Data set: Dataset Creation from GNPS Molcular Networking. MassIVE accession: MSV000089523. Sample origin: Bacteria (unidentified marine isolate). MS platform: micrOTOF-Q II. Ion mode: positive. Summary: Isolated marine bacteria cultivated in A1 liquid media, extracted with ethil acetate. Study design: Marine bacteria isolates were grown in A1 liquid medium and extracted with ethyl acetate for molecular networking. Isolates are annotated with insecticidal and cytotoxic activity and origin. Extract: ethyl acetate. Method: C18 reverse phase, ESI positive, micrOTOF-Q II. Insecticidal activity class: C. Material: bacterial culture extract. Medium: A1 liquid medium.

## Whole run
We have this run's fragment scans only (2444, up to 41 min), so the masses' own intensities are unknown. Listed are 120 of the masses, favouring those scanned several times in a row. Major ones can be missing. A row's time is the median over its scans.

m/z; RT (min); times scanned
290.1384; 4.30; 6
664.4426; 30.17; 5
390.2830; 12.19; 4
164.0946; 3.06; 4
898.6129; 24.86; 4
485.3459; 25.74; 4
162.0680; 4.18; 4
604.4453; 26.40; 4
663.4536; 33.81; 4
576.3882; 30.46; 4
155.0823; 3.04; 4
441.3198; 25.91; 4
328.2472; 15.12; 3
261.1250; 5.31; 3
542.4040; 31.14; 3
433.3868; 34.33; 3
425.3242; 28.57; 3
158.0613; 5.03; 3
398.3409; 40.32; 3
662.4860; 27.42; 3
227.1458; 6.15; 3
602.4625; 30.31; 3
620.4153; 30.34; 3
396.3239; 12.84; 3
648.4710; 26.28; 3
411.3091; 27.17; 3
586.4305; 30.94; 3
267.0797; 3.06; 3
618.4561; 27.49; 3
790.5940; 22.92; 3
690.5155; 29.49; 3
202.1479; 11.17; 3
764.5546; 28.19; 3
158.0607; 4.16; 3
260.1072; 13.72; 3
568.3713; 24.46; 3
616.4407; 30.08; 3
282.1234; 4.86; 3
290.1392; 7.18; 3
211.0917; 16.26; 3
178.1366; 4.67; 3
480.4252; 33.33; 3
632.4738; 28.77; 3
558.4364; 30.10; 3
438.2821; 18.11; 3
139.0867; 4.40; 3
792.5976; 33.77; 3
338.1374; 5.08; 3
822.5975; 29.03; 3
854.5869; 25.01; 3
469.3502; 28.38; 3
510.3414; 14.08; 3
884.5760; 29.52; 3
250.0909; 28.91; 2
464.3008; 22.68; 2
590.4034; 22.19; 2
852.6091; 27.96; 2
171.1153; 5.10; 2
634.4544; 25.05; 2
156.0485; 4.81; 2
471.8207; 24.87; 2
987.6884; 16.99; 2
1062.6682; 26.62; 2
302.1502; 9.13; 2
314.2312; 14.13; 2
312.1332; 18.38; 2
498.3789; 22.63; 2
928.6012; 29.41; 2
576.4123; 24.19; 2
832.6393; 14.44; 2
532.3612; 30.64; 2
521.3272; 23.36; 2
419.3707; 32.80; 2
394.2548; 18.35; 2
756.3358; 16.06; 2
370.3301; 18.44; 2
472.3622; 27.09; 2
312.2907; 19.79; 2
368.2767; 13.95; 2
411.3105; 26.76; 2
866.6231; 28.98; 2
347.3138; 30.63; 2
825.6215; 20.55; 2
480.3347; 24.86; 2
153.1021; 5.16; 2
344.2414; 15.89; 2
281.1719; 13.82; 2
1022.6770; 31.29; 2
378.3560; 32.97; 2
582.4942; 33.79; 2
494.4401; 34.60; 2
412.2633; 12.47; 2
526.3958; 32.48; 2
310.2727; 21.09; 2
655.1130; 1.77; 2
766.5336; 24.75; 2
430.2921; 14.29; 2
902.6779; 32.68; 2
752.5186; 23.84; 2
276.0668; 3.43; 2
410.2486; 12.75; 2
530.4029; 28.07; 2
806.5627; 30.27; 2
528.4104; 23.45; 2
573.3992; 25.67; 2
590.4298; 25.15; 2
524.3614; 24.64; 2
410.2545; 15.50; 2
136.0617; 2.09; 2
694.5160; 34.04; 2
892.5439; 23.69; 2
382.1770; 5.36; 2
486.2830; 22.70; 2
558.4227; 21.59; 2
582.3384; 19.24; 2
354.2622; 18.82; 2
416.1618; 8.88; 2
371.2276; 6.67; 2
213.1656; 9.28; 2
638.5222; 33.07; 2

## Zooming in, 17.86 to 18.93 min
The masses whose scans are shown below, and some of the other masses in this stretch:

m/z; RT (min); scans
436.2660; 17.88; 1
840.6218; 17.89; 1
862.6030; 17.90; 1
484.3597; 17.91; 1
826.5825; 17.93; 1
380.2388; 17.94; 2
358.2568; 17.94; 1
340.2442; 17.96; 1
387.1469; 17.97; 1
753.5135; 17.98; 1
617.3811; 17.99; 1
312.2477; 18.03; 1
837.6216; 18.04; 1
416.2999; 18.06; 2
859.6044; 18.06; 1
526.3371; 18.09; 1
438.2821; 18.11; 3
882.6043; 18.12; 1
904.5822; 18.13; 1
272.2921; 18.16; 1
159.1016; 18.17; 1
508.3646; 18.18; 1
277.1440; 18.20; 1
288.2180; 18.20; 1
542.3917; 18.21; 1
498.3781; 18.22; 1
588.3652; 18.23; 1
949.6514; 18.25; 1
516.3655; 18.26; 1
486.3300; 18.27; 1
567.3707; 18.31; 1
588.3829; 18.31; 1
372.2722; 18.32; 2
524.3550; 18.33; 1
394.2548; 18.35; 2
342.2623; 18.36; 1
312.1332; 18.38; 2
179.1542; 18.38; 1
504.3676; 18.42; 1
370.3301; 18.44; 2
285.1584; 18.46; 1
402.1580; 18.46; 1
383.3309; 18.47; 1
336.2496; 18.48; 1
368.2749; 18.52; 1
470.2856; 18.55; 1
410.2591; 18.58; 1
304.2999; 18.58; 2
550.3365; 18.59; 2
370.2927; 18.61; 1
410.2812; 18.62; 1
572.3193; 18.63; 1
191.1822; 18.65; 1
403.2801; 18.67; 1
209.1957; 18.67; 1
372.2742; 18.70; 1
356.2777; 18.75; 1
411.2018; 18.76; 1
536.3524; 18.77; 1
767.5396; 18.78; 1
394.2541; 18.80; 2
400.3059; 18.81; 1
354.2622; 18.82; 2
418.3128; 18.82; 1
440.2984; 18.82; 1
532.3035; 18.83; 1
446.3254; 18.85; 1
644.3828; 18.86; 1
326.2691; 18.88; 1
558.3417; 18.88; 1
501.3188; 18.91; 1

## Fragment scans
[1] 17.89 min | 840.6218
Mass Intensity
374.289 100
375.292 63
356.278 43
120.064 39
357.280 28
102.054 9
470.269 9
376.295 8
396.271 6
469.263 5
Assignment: By mass alone: 120.064 C4H10NO3+, 102.054 C4H8NO2+.

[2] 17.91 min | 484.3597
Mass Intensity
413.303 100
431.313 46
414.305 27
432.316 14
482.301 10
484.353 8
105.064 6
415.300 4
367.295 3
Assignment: C27H50NO6+; most likely C27H46O6 as [M+NH4]+. No structure assigned. Likely class: Steroids and steroid derivatives.
Candidates for C27H46O6 [M+NH4]+, with the chance of each: CC(CCC(O)C(C)C(=O)O)C1CCC2C3C(O)CC4CC(O)CCC4(C)C3CC(O)C12C, p=0.29; CC(CCCC(C)(O)C(=O)O)C1CCC2C3C(O)CC4CC(O)CCC4(C)C3CC(O)C12C, p=0.09; CC(CC(O)CC(C)C1CCC2C3C(O)CC4CC(O)CCC4(C)C3CC(O)C12C)C(=O)O, p=0.08; CC(CCCC(C)C1CCC2C3C(O)C(O)C4CC(O)CCC4(C)C3CC(O)C12C)C(=O)O, p=0.07; CC(CCCC(CO)C(=O)O)C1CCC2C3C(O)CC4CC(O)CCC4(C)C3CC(O)C12C, p=0.05; other, p=0.42
Fragment ions: 413.303 = C27H41O3+; 431.313 = C27H43O4+

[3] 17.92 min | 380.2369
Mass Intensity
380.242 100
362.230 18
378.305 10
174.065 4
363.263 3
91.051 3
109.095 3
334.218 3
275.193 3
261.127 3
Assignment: Not annotated.

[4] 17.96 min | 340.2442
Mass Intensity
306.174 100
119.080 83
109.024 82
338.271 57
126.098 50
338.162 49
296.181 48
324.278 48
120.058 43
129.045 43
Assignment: Unassigned.

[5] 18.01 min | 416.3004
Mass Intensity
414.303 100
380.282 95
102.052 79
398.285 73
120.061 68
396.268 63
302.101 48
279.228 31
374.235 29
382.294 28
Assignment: Ion formula probably C22H42NO6+. Much of the strong signal is not assigned to this ion.

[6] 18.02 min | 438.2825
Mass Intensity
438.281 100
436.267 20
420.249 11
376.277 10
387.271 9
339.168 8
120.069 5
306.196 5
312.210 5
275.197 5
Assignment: Not annotated.

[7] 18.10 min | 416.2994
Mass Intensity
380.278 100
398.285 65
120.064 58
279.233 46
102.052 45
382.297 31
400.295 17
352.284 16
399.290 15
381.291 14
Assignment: C22H42NO6+; most likely C22H41NO6 as [M+H]+. No structure assigned.
Fragment ions: 120.064 = C4H10NO3+; 279.233 = C18H31O2+; 352.284 = C21H38NO3+; 380.278 = C22H38NO4+; 398.285 = C22H40NO5+

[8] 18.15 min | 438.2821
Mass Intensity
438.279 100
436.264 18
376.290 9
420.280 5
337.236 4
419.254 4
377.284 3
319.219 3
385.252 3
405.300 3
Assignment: Appears at about the same time as scan 7, and together they fit one molecule, C22H41NO6, as [M+H]+ there and [M+Na]+ here. So this ion is probably C22H41NNaO6+.

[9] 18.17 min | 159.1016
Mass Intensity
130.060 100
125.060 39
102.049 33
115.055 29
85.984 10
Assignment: C8H15O3+; most likely C8H14O3 as [M+H]+. No structure assigned.
Fragment ions: 125.060 = C7H9O2+

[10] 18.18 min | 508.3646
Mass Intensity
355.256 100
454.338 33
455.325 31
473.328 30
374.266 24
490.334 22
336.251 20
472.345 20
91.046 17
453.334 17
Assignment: Ion formula probably C29H50NO6+.

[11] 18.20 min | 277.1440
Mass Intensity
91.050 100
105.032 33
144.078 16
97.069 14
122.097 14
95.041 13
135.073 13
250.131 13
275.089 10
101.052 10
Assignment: Losses from the precursor: HCN to 250.131. By mass alone: 122.097 C8H12N+.

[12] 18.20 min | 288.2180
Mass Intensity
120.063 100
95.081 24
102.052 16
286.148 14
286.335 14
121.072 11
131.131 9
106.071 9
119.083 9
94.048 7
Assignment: Composition C15H30NO4+; not identified further. Likely class: Carboxylic acids and derivatives.
Fragment ions: 94.048 = C2H8NO3+; 119.083 = C9H11+; 120.063 = C4H10NO3+

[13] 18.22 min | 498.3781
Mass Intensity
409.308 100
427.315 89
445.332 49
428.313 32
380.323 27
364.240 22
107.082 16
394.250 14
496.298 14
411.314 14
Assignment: Ion formula probably C28H52NO6+. Likely class: Steroids and steroid derivatives.
Fragment ions: 409.308 = C28H41O2+; 427.315 = C28H43O3+; 428.313 = C27H42NO3+; 445.332 = C28H45O4+

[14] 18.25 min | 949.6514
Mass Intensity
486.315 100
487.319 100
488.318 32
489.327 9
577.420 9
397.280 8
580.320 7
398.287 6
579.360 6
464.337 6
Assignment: Composition C54H90N2NaO10+; not identified further.

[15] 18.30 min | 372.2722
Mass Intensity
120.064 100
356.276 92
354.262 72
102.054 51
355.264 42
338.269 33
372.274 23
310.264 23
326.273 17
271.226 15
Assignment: C20H38NO5+; most likely C20H37NO5 as [M+H]+. No structure assigned. Likely class: Carboxylic acids and derivatives.
Candidates for C20H37NO5 [M+H]+, with the chance of each: CCCCCCCCC(=O)CCCCCCC(=O)NC(C(=O)O)C(C)O (in silico), p=0.13; other, p=0.87
Fragment ions: 102.054 = C4H8NO2+; 120.064 = C4H10NO3+; 271.226 = C16H31O3+; 354.262 = C20H36NO4+; 372.274 = C20H38NO5+ precursor

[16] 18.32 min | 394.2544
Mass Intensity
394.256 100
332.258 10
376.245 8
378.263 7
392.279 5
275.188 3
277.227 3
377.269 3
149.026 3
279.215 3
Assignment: Ion formula probably C20H37NNaO5+. This ion alone may not settle the call.

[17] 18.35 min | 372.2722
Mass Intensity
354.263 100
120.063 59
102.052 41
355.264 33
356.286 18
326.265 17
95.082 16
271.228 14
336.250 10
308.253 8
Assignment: Ion formula probably C20H38NO5+. This scan alone may not settle the call.
Fragment ions: 120.063 = C4H10NO3+; 326.265 = C19H36NO3+; 336.250 = C20H34NO3+; 354.263 = C20H36NO4+

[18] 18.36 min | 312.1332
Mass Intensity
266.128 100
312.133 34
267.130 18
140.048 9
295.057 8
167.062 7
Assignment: C17H18N3O3+; most likely C17H17N3O3 as [M+H]+. No structure assigned.
Candidates for C17H17N3O3 [M+H]+, with the chance of each: CC(C)C(NC(=O)c1cc2c(cn1)[nH]c1ccccc12)C(=O)O, p=0.46; other, p=0.54
Fragment ions: 140.048 = C10H6N+; 266.128 = C16H16N3O+; 312.133 = C17H18N3O3+ precursor

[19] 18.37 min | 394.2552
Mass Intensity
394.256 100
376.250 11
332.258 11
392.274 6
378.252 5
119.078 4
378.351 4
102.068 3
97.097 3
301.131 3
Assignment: Ion formula probably C20H37NNaO5+. This ion alone may not settle the call.

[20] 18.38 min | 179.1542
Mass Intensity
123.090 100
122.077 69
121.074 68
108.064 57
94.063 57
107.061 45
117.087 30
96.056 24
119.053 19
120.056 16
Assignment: C11H19N2+; most likely C11H18N2 as [M+H]+. No structure assigned. Much of the strong signal is not assigned to this ion.

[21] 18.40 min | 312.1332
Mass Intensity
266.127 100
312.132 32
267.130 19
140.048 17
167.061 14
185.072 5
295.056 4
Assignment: C17H18N3O3+; most likely C17H17N3O3 as [M+H]+. No structure assigned.
Candidates for C17H17N3O3 [M+H]+, with the chance of each: CC(C)C(NC(=O)c1cc2c(cn1)[nH]c1ccccc12)C(=O)O, p=0.46; other, p=0.54
Fragment ions: 140.048 = C10H6N+; 167.061 = C11H7N2+; 185.072 = C11H9N2O+; 266.127 = C16H16N3O+; 312.132 = C17H18N3O3+ precursor

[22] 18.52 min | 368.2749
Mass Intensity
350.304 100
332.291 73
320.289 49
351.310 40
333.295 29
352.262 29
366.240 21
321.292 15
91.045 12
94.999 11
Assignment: Unassigned.

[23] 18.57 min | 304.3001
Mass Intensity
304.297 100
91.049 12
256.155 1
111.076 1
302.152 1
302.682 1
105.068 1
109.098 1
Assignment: Ion formula probably C21H38N+.

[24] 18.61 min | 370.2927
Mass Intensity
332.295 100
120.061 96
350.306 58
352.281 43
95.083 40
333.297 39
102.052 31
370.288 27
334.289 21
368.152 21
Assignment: Ion formula probably C21H40NO4+. Much of the strong signal is not assigned to this ion.

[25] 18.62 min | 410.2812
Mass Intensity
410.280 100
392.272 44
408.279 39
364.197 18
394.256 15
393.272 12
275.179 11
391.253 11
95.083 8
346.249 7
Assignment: [M+H]+ of C25H35N3O2; best candidate, uncertain: Zuranolone, CC1(O)CCC2C(CCC3C2CCC2(C)C(C(=O)Cn4cc(C#N)cn4)CCC32)C1.

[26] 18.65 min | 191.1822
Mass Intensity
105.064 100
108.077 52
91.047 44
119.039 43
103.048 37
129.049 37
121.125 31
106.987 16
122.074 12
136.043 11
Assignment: No confident match or formula.

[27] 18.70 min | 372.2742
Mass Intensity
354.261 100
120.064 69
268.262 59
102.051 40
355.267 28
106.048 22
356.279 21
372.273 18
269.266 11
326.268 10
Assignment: C20H38NO5+; most likely C20H37NO5 as [M+H]+. No structure assigned.
Fragment ions: 106.048 = C3H8NO3+; 120.064 = C4H10NO3+; 268.262 = C17H34NO+; 326.268 = C19H36NO3+; 354.261 = C20H36NO4+; 372.273 = C20H38NO5+ precursor

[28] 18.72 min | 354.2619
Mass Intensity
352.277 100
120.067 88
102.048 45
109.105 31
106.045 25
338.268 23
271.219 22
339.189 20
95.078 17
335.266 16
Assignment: Unassigned.

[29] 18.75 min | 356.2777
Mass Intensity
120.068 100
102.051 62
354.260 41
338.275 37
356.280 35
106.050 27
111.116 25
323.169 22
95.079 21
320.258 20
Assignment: Ion formula probably C20H38NO4+. This scan alone may not settle the call. Much of the strong signal is not assigned to this ion.

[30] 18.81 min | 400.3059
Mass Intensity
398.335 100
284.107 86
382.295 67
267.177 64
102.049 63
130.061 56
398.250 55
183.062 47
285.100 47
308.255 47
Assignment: Ion formula probably C22H42NO5+. Much of the strong signal is not assigned to this ion.

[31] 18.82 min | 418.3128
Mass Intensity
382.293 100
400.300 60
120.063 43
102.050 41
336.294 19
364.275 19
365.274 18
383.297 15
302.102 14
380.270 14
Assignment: Losses from the precursor: H2O to 400.300, 2 H2O to 382.293.

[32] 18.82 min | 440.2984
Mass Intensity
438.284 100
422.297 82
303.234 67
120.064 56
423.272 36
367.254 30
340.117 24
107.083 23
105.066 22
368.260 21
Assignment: Losses from the precursor: NH3 to 423.272. By mass alone: 120.064 C4H10NO3+.

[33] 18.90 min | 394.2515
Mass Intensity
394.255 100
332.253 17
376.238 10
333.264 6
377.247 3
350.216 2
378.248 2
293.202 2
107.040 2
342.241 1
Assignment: Candidate ion formulas, none certain: C21H36N3O2S+, score 0.25. Losses from the precursor: H2O to 376.238.

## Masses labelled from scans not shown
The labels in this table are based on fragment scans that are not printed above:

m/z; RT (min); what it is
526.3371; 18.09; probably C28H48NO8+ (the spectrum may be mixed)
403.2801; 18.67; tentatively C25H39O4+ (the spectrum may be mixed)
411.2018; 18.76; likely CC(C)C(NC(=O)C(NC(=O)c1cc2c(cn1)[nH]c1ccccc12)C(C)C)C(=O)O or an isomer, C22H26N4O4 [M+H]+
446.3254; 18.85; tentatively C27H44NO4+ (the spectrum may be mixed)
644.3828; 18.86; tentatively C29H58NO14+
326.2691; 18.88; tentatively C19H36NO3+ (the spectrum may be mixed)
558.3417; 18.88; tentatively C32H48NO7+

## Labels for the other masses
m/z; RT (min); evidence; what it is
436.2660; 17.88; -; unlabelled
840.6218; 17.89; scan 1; unlabelled
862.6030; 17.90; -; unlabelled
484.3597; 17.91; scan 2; probably C27H46O6 [M+NH4]+
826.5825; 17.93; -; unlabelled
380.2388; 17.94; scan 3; unlabelled
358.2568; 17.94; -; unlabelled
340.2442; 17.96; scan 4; unlabelled
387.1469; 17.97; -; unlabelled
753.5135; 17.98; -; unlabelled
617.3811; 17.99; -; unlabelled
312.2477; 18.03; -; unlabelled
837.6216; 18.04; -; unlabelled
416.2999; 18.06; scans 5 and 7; probably C22H41NO6 [M+H]+
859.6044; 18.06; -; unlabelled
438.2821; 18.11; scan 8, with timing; probably [M+Na]+ of the molecule that gives 416.2999 (C22H41NO6)
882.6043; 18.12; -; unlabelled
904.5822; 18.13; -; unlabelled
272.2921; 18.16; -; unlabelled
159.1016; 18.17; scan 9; probably C8H14O3 [M+H]+
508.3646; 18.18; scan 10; tentatively C29H50NO6+
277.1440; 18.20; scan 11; unlabelled
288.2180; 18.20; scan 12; C15H30NO4+
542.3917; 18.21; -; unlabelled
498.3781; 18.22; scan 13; tentatively C28H52NO6+
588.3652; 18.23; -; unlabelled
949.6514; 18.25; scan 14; C54H90N2NaO10+
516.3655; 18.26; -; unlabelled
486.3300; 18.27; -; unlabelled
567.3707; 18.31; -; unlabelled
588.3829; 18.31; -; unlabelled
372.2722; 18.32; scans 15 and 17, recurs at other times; probably C20H37NO5 [M+H]+ (perhaps background, or a peak's tail)
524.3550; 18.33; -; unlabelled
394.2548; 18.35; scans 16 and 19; tentatively C20H37NNaO5+
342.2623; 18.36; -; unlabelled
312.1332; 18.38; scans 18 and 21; probably C17H17N3O3 [M+H]+
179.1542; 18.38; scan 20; probably C11H18N2 [M+H]+ (the spectrum may be mixed)
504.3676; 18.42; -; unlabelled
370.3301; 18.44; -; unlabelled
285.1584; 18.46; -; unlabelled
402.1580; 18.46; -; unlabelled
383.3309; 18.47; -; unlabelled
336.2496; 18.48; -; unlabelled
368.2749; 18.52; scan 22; unlabelled
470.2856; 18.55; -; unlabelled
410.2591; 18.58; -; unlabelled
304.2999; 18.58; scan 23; tentatively C21H38N+
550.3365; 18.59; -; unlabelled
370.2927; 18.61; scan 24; tentatively C21H40NO4+ (the spectrum may be mixed)
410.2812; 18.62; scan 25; tentatively Zuranolone, C25H35N3O2 [M+H]+
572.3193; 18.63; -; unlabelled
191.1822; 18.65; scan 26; unlabelled
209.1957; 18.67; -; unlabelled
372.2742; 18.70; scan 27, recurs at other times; probably C20H37NO5 [M+H]+ (perhaps background, or a peak's tail)
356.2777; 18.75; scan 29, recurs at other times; tentatively C20H38NO4+ (the spectrum may be mixed) (perhaps background, or a peak's tail)
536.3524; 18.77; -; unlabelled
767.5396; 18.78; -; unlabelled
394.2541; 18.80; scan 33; unlabelled
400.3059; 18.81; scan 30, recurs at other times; tentatively C22H42NO5+ (the spectrum may be mixed) (perhaps background, or a peak's tail)
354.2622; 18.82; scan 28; unlabelled
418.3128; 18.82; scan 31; unlabelled
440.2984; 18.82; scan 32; unlabelled
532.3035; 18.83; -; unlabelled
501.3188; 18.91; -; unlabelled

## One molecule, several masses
- At 18.06 min, 2 masses probably come from one molecule, C22H41NO6: 416.2999 [M+H]+ and 438.2821 [M+Na]+.